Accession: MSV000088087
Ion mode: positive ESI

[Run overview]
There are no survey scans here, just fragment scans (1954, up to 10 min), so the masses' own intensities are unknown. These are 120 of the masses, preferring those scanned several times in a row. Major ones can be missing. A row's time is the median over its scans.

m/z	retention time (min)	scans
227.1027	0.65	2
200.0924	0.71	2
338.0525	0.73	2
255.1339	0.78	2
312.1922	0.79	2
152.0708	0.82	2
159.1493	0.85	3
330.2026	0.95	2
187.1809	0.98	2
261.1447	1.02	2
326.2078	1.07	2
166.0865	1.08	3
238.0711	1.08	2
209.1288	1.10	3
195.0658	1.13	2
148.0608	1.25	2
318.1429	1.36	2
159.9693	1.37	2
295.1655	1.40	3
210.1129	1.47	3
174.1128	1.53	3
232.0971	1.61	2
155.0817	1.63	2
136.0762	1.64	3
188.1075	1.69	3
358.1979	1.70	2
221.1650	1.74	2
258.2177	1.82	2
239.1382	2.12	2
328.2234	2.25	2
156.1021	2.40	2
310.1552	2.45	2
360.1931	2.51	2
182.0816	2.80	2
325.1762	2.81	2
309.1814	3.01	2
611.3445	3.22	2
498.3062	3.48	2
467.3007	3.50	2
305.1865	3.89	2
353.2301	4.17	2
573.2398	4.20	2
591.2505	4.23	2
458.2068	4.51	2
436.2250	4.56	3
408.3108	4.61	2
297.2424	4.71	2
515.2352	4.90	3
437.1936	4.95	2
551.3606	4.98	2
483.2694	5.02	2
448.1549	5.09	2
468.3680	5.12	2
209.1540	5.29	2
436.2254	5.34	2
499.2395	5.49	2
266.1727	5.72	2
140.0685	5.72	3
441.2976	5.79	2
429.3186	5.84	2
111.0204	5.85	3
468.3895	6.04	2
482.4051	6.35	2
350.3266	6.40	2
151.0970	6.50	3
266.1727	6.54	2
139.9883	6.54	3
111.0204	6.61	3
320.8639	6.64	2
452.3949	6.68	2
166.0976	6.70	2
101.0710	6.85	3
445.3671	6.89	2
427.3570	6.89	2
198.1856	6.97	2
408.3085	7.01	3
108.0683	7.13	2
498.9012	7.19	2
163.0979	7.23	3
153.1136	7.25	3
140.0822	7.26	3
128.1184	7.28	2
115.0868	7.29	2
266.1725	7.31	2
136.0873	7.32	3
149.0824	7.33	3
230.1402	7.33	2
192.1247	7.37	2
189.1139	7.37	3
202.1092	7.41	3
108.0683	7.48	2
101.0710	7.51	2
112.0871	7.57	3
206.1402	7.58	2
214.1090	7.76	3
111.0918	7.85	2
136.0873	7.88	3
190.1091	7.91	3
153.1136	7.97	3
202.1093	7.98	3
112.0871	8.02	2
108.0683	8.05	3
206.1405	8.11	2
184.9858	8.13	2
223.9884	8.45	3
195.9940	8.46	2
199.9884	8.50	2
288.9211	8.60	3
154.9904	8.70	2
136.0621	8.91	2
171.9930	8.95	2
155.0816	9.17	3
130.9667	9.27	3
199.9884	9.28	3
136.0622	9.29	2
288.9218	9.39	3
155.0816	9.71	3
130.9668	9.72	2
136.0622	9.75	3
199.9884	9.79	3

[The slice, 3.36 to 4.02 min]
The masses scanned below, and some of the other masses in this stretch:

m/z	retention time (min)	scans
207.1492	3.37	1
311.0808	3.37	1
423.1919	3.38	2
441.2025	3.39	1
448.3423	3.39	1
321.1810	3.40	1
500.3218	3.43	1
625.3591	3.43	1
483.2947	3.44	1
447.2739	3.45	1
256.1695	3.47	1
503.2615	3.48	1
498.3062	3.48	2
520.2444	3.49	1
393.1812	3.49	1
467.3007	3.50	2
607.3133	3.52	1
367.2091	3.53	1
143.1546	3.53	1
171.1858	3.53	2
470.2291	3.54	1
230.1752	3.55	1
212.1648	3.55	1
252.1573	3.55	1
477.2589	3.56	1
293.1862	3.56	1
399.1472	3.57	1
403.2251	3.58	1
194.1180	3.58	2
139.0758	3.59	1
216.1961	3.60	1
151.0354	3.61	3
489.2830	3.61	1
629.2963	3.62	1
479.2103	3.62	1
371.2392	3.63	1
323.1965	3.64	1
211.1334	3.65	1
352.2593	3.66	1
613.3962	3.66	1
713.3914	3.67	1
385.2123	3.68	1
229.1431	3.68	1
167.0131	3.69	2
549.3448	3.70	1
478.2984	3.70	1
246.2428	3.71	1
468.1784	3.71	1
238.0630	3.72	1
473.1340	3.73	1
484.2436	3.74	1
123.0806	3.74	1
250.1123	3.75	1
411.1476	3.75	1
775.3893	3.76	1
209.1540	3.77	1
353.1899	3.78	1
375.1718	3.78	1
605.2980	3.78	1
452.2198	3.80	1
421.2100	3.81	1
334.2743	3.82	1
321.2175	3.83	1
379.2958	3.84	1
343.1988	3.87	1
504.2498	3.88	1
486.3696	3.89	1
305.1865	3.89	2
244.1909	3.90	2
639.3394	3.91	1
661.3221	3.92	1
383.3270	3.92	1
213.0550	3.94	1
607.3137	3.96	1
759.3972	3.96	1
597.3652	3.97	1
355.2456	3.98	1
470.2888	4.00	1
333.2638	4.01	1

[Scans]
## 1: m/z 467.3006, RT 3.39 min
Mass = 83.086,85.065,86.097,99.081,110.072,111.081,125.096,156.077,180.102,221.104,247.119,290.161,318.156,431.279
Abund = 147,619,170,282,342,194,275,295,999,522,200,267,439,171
Losses from the precursor: 2 H2O to 431.279. Small ions: 156.077 C6H10N3O2+, 125.096 C8H13O+, 110.072 C5H8N3+, 99.081 C6H11O+, 85.065 C5H9O+. Commonly read as 110.072 (histidine immonium), though other structures fit.

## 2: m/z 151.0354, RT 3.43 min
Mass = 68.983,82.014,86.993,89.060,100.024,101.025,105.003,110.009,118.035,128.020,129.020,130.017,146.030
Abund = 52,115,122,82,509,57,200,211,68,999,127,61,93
Reads as magnesium adduct ion (MgC5H7N2O2+).

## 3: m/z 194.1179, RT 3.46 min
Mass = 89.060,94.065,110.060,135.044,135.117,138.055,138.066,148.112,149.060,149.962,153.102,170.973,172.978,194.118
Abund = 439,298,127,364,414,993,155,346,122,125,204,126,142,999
Losses from the precursor: C2H7N to 149.060, CH2O2 to 148.112, C4H8 to 138.055, C3H9N to 135.044. Assigned product ions: 138.055 C7H8NO2+, 135.117 C10H15+. Ion C11H16NO2+, likely [M+H]+ of C11H15NO2; structure open.

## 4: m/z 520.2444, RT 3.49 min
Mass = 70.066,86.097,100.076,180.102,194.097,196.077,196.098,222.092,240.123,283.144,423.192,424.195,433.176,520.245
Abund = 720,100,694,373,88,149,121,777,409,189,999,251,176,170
Assigned ions: 423.192 C24H27N2O5+, 222.092 C15H12NO+. Ion formula probably C29H34N3O6+.

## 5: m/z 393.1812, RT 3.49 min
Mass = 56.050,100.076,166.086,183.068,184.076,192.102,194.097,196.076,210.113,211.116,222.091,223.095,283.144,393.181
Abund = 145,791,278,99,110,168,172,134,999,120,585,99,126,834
Peaks explained: 210.113 C11H16NO3+, 100.076 C5H10NO+. [M+H]+ of C23H24N2O4, probably Oc1ccccc1OCCNCC(O)COc1cccc2[nH]c3ccccc3c12.
Possible structures for C23H24N2O4 [M+H]+ (probability):
Oc1ccccc1OCCNCC(O)COc1cccc2[nH]c3ccccc3c12 70%
not listed 30%

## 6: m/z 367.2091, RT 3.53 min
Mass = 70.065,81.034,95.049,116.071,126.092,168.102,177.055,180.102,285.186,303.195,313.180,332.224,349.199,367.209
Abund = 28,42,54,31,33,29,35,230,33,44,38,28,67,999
Losses from the precursor: H2O to 349.199. Small ions: 126.092 C7H12NO+, 116.071 C5H10NO2+, 95.049 C6H7O+, 81.034 C5H5O+, 70.065 C4H8N+.

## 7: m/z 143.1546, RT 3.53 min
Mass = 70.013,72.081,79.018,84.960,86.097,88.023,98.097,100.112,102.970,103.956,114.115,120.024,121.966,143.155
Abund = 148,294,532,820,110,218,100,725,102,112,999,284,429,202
Losses from the precursor: C2H7N to 98.097. Peaks explained: 100.112 C6H14N+, 98.097 C6H12N+, 86.097 C5H12N+, 72.081 C4H10N+. Ion C8H19N2+, likely [M+H]+ of C8H18N2; structure open. Some main peaks are unassigned, so the spectrum may be mixed.

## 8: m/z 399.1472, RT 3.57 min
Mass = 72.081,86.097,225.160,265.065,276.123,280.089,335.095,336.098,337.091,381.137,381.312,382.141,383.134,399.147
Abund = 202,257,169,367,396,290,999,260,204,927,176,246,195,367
Losses from the precursor: H2O to 381.137. Assigned ions: 381.137 C22H22ClN2O2+, 335.095 C20H16ClN2O+, 280.089 C18H15ClN+. Ion C22H24ClN2O3+, likely [M+H]+ of C22H23ClN2O3; structure open.
Possible structures for C22H23ClN2O3 [M+H]+ (probability):
CCOC(=O)N1CCC(=C2c3ccc(Cl)cc3CCc3ccc[n+]([O-])c32)CC1 9%
CCOC(=O)N1CCC(=C2c3ccc(Cl)cc3CCc3cccnc32)C(O)C1 5%
CCOC(=O)N1CCC(C2(O)c3ccc(Cl)cc3C=Cc3cccnc32)CC1 (in silico) 4%
not listed 82%

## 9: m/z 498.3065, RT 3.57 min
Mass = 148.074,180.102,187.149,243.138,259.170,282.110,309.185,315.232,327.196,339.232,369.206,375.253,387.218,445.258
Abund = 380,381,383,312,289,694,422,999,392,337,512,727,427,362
Fragments: 387.218 C23H31O5+, 375.253 C23H35O4+, 369.206 C23H29O4+, 315.232 C21H31O2+, 187.149 C14H19+, 180.102 C10H14NO2+. The ion is C26H44NO8+.

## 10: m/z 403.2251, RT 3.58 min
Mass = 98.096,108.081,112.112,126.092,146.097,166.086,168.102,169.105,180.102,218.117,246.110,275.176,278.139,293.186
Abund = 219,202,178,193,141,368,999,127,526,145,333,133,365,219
Small ions: 146.097 C10H12N+, 126.092 C7H12NO+, 112.112 C7H14N+, 108.081 C7H10N+, 98.096 C6H12N+.

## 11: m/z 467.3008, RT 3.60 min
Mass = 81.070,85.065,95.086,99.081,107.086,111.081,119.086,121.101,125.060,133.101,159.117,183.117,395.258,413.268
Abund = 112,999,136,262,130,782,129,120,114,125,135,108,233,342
Peaks explained: 413.268 C26H37O4+, 111.081 C7H11O+, 85.065 C5H9O+. The ion is C26H43O7+.

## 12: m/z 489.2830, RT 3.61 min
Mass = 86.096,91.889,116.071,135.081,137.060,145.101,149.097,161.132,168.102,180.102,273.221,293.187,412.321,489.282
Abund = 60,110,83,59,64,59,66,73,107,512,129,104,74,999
Small ions: 149.097 C10H13O+, 145.101 C11H13+, 135.081 C9H11O+, 116.071 C5H10NO2+, 86.096 C5H12N+.

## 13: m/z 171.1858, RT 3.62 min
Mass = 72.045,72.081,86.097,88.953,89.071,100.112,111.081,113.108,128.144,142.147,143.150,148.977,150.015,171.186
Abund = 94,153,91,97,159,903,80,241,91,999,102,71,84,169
Peaks explained: 113.108 C6H13N2+, 100.112 C6H14N+. Ion C10H23N2+, likely [M+H]+ of C10H22N2; structure open.
Possible structures for C10H22N2 [M+H]+ (probability):
N,N,N',N'-tetraethylethene-1,2-diamine, CCN(C=CN(CC)CC)CC 15%
not listed 85%

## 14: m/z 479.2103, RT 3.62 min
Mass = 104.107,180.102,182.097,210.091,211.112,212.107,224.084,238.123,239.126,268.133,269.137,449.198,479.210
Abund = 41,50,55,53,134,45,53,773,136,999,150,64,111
Assigned product ions: 268.133 C17H18NO2+, 238.123 C16H16NO+. Ion C28H32ClN2O3+, likely [M+H]+ of C28H31ClN2O3; structure open.

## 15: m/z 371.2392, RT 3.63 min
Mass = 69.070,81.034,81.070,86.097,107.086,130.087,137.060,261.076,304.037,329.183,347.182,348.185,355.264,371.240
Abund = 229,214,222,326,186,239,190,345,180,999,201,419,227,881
Small ions: 130.087 C6H12NO2+, 86.097 C5H12N+, 81.070 C6H9+, 81.034 C5H5O+, 69.070 C5H9+. Commonly read as 86.097 (leucine or isoleucine immonium), though other structures fit.

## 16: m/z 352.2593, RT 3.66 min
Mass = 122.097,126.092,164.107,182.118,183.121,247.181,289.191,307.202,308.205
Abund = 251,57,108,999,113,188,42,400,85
Fragment formulas: 307.202 C17H27N2O3+, 182.118 C10H16NO2+, 122.097 C8H12N+. Ion formula probably C19H34N3O3+.

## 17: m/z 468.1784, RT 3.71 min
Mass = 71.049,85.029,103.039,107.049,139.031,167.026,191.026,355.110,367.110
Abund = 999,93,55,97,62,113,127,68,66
Assigned product ions: 191.026 C11H8ClO+, 71.049 C4H7O+. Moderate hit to Empagliflozin, OCC1OC(c2ccc(Cl)c(Cc3ccc(OC4CCOC4)cc3)c2)C(O)C(O)C1O; C23H27ClO7 as [M+NH4]+. The formula is firmer than the structure. Class: Organic oxygen compounds > Organooxygen compounds.

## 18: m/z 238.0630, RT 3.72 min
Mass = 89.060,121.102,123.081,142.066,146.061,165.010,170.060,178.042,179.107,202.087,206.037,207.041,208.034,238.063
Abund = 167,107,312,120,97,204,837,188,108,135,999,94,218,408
Assigned product ions: 206.037 C11H9ClNO+, 170.060 C11H8NO+, 123.081 C8H11O+. Ion C12H13ClNO2+, likely [M+H]+ of C12H12ClNO2; structure open.

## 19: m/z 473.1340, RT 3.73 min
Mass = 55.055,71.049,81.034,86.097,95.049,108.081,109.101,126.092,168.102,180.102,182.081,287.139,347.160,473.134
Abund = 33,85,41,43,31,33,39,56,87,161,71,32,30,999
Elutes with scan 17, and together they fit one molecule, C23H27ClO7, as [M+NH4]+ there and [M+Na]+ here. Going by this scan only: Small ions: 126.092 C7H12NO+, 109.101 C8H13+, 86.097 C5H12N+, 81.034 C5H5O+, 71.049 C4H7O+. Commonly read as 86.097 (leucine or isoleucine immonium), though other structures fit. Formula candidates: C26H21N2O7+ 0.15.

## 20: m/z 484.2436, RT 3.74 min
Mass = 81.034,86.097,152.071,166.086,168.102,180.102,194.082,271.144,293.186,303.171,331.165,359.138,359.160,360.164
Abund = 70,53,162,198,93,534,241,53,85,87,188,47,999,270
Assigned ions: 359.160 C19H23N2O5+, 331.165 C18H23N2O4+, 194.082 C10H12NO3+, 180.102 C10H14NO2+, 166.086 C9H12NO2+, 152.071 C8H10NO2+. Ion C26H34N3O6+, likely [M+H]+ of C26H33N3O6; structure open. Likely class: Tetrapyrroles and derivatives.

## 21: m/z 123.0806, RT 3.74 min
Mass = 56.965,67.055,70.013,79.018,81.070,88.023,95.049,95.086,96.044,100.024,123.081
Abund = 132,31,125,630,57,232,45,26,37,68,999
Ion C8H11O+, likely [M+H]+ of C8H10O; structure open.

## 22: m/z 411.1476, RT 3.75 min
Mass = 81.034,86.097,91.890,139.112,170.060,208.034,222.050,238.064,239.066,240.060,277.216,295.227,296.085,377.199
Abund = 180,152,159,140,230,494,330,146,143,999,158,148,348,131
Small ions: 139.112 C9H15O+, 86.097 C5H12N+, 81.034 C5H5O+. Commonly read as 86.097 (leucine or isoleucine immonium), though other structures fit.

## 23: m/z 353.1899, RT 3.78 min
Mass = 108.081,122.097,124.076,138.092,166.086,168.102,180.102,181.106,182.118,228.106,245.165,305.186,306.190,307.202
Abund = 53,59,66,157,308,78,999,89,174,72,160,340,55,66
Losses from the precursor: CH4S to 305.186. Formula candidates: C18H29N2O3S+ 0.57. Top candidate: [M+H]+ of C18H28N2O3S. Assuming C18H29N2O3S+: peaks explained: 305.186 C17H25N2O3+, 180.102 C10H14NO2+, 166.086 C9H12NO2+.

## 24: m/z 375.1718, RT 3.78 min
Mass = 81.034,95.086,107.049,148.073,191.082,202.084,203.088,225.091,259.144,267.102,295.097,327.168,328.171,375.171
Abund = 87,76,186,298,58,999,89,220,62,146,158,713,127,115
Losses from the precursor: CH4S to 327.168. Small ions: 107.049 C7H7O+, 95.086 C7H11+, 81.034 C5H5O+.

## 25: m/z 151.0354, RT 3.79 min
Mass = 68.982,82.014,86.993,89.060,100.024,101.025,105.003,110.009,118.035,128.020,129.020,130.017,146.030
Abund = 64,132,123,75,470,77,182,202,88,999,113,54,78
Reads as magnesium adduct ion (MgC5H7N2O2+).

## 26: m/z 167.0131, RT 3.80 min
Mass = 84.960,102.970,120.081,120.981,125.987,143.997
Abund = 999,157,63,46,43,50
Reads as inorganic or metal-containing ion.

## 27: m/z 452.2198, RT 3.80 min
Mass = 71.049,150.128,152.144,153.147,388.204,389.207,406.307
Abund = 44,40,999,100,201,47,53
Losses from the precursor: CH2O2 + H2O to 388.204. Assigned ions: 388.204 C22H31NO3P+, 152.144 C10H18N+, 150.128 C10H16N+, 71.049 C4H7O+. Ion C23H35NO6P+, likely [M+H]+ of C23H34NO6P; structure open. Likely class: Carboxylic acids and derivatives.
Possible structures for C23H34NO6P [M+H]+ (probability):
O=C(O)C1CC(C2CCCCC2)CN1C(=O)CP(=O)(O)CCCCc1ccc(O)cc1 19%
O=C(O)C1CC(C2CCCCC2)CN1C(=O)CP(=O)(O)CCCCc1cccc(O)c1 (in silico) 7%
O=C(O)C1CC(C2CCCCC2)CN1C(=O)CP(=O)(O)CCCCc1ccccc1O (in silico) 3%
not listed 71%

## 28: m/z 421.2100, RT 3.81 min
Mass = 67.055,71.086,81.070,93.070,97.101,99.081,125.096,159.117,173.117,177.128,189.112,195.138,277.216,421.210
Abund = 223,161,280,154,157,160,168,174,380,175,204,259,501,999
Ion C23H30N2NaO4+, likely [M+Na]+ of C23H30N2O4; structure open. This ion alone may not settle the call.

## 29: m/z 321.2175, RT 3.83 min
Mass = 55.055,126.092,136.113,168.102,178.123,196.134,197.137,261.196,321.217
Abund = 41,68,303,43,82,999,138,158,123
Ion formula probably C18H29N2O3+.

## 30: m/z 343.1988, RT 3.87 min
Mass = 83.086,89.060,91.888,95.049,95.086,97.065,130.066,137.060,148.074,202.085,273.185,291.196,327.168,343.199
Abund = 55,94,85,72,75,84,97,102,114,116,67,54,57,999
Ion formula probably C18H28N2NaO3+. This ion alone may not settle the call.

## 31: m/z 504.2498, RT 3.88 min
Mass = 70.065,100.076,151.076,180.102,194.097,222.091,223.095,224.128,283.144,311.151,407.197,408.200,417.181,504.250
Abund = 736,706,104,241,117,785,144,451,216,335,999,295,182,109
Fragment formulas: 407.197 C24H27N2O4+, 222.091 C15H12NO+, 70.065 C4H8N+. Ion C29H34N3O5+, likely [M+H]+ of C29H33N3O5; structure open.
Possible structures for C29H33N3O5 [M+H]+ (probability):
COc1ccccc1OCCNCC(COc1cccc2[nH]c3ccccc3c12)OC(=O)C1CCCN1 (in silico) 9%
COc1ccccc1OCCN(CC(O)COc1cccc2[nH]c3ccccc3c12)C(=O)C1CCCN1 (in silico) 8%
not listed 83%

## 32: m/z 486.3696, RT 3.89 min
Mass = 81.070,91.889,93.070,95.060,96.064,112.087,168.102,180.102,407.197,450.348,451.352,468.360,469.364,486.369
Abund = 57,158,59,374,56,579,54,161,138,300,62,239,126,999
Peaks explained: 468.360 C29H46N3O2+, 450.348 C29H44N3O+, 180.102 C10H14NO2+, 112.087 C5H10N3+, 95.060 C5H7N2+, 93.070 C7H9+. Ion C29H48N3O3+, likely [M+H]+ of C29H47N3O3; structure open. Likely class: Steroids and steroid derivatives.
Possible structures for C29H47N3O3 [M+H]+ (probability):
CC(CCC(=O)NCCc1cnc[nH]1)C1CCC2C3CC(O)C4CC(O)CCC4(C)C3CCC12C (in silico) 10%
not listed 90%

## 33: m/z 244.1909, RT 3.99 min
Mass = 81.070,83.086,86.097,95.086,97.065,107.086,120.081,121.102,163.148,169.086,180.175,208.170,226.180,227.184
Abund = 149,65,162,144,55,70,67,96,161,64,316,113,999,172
Fragment formulas: 226.180 C13H24NO2+, 180.175 C12H22N+, 163.148 C12H19+, 95.086 C7H11+, 86.097 C5H12N+, 81.070 C6H9+. Ion C13H26NO3+, likely [M+H]+ of C13H25NO3; structure open.
Possible structures for C13H25NO3 [M+H]+ (probability):
N-Undecanoylglycine, CCCCCCCCCCC(=O)NCC(=O)O 6%
13-amino-8-oxotridecanoic acid, NCCCCCC(=O)CCCCCCC(=O)O 5%
not listed 89%

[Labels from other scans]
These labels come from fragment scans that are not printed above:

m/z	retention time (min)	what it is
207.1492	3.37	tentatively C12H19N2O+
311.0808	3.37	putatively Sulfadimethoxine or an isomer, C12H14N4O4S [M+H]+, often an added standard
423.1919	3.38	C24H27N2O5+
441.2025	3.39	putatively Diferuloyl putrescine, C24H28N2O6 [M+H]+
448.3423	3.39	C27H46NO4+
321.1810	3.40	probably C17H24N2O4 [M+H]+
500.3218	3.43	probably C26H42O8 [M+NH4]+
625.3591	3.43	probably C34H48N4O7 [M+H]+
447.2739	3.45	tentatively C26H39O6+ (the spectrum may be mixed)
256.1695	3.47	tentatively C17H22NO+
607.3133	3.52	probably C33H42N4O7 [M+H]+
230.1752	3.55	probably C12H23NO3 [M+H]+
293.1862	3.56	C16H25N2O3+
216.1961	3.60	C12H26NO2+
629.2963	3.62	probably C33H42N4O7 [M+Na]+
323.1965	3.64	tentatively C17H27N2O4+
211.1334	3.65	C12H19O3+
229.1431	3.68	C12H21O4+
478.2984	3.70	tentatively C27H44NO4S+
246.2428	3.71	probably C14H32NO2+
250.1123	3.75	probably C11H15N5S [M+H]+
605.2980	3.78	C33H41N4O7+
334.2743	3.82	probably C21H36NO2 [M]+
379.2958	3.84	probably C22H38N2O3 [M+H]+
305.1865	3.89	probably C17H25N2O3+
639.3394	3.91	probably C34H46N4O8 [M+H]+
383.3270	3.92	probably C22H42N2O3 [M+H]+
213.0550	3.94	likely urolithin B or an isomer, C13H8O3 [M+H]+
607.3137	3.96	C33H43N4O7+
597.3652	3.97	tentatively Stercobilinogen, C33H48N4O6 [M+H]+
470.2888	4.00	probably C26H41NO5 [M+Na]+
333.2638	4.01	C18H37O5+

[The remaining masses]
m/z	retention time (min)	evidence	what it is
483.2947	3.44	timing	probably [M+H]+ of the molecule that gives 500.3218 (C26H42O8)
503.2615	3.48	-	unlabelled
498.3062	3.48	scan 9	C26H44NO8+
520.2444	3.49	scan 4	tentatively C29H34N3O6+
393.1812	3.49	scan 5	likely Oc1ccccc1OCCNCC(O)COc1cccc2[nH]c3ccccc3c12, C23H24N2O4 [M+H]+
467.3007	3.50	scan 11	C26H43O7+
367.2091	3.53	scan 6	unlabelled
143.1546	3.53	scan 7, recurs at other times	probably C8H18N2 [M+H]+ (the spectrum may be mixed) (perhaps background, or a peak's tail)
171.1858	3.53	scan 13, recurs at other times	probably C10H22N2 [M+H]+ (perhaps background, or a peak's tail)
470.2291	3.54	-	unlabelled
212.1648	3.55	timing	probably [M+H-H2O]+ of the molecule that gives 230.1752 (C12H23NO3)
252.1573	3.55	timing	probably [M+Na]+ of the molecule that gives 230.1752 (C12H23NO3)
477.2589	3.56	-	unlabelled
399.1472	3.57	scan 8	probably C22H23ClN2O3 [M+H]+
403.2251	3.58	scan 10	unlabelled
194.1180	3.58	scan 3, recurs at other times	probably C11H15NO2 [M+H]+ (perhaps background, or a peak's tail)
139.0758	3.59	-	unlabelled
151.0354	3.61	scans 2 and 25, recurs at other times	probably a magnesium adduct ion (perhaps background, or a peak's tail)
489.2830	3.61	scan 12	unlabelled
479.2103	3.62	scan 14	probably C28H31ClN2O3 [M+H]+
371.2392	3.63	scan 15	unlabelled
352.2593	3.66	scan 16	tentatively C19H34N3O3+
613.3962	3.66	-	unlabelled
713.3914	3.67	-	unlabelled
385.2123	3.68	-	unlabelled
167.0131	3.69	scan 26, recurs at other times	probably an inorganic or metal-containing ion (perhaps background, or a peak's tail)
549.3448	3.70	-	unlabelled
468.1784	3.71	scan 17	tentatively Empagliflozin or an isomer, C23H27ClO7 [M+NH4]+
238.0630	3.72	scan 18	probably C12H12ClNO2 [M+H]+
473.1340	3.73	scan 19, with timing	probably [M+Na]+ of the molecule that gives 468.1784 (tentatively Empagliflozin or an isomer)
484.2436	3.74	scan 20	probably C26H33N3O6 [M+H]+
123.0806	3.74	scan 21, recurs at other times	probably C8H10O [M+H]+ (perhaps background, or a peak's tail)
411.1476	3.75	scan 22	unlabelled
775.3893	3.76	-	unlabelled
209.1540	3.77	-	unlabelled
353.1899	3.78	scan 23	unlabelled
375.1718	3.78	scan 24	unlabelled
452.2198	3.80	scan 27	probably C23H34NO6P [M+H]+
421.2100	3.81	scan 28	probably C23H30N2O4 [M+Na]+
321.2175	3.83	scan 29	tentatively C18H29N2O3+
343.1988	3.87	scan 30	tentatively C18H28N2NaO3+
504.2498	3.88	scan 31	probably C29H33N3O5 [M+H]+
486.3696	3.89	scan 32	probably C29H47N3O3 [M+H]+
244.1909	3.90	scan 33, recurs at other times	probably C13H25NO3 [M+H]+ (perhaps background, or a peak's tail)
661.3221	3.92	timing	probably [M+Na]+ of the molecule that gives 639.3394 (C34H46N4O8)
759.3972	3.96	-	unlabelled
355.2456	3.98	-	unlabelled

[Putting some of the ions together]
- At 3.43 min, 2 masses probably come from one molecule, C26H42O8: 500.3218 [M+NH4]+ and 483.2947 [M+H]+.
- At 3.55 min, 3 masses probably come from one molecule, C12H23NO3: 230.1752 [M+H]+, 252.1573 [M+Na]+ and 212.1648 [M+H-H2O]+.
- At 3.71 min, 2 masses probably come from one molecule, tentatively Empagliflozin or an isomer (C23H27ClO7): 468.1784 [M+NH4]+ and 473.1340 [M+Na]+.
- At 3.91 min, 2 masses probably come from one molecule, C34H46N4O8: 639.3394 [M+H]+ and 661.3221 [M+Na]+.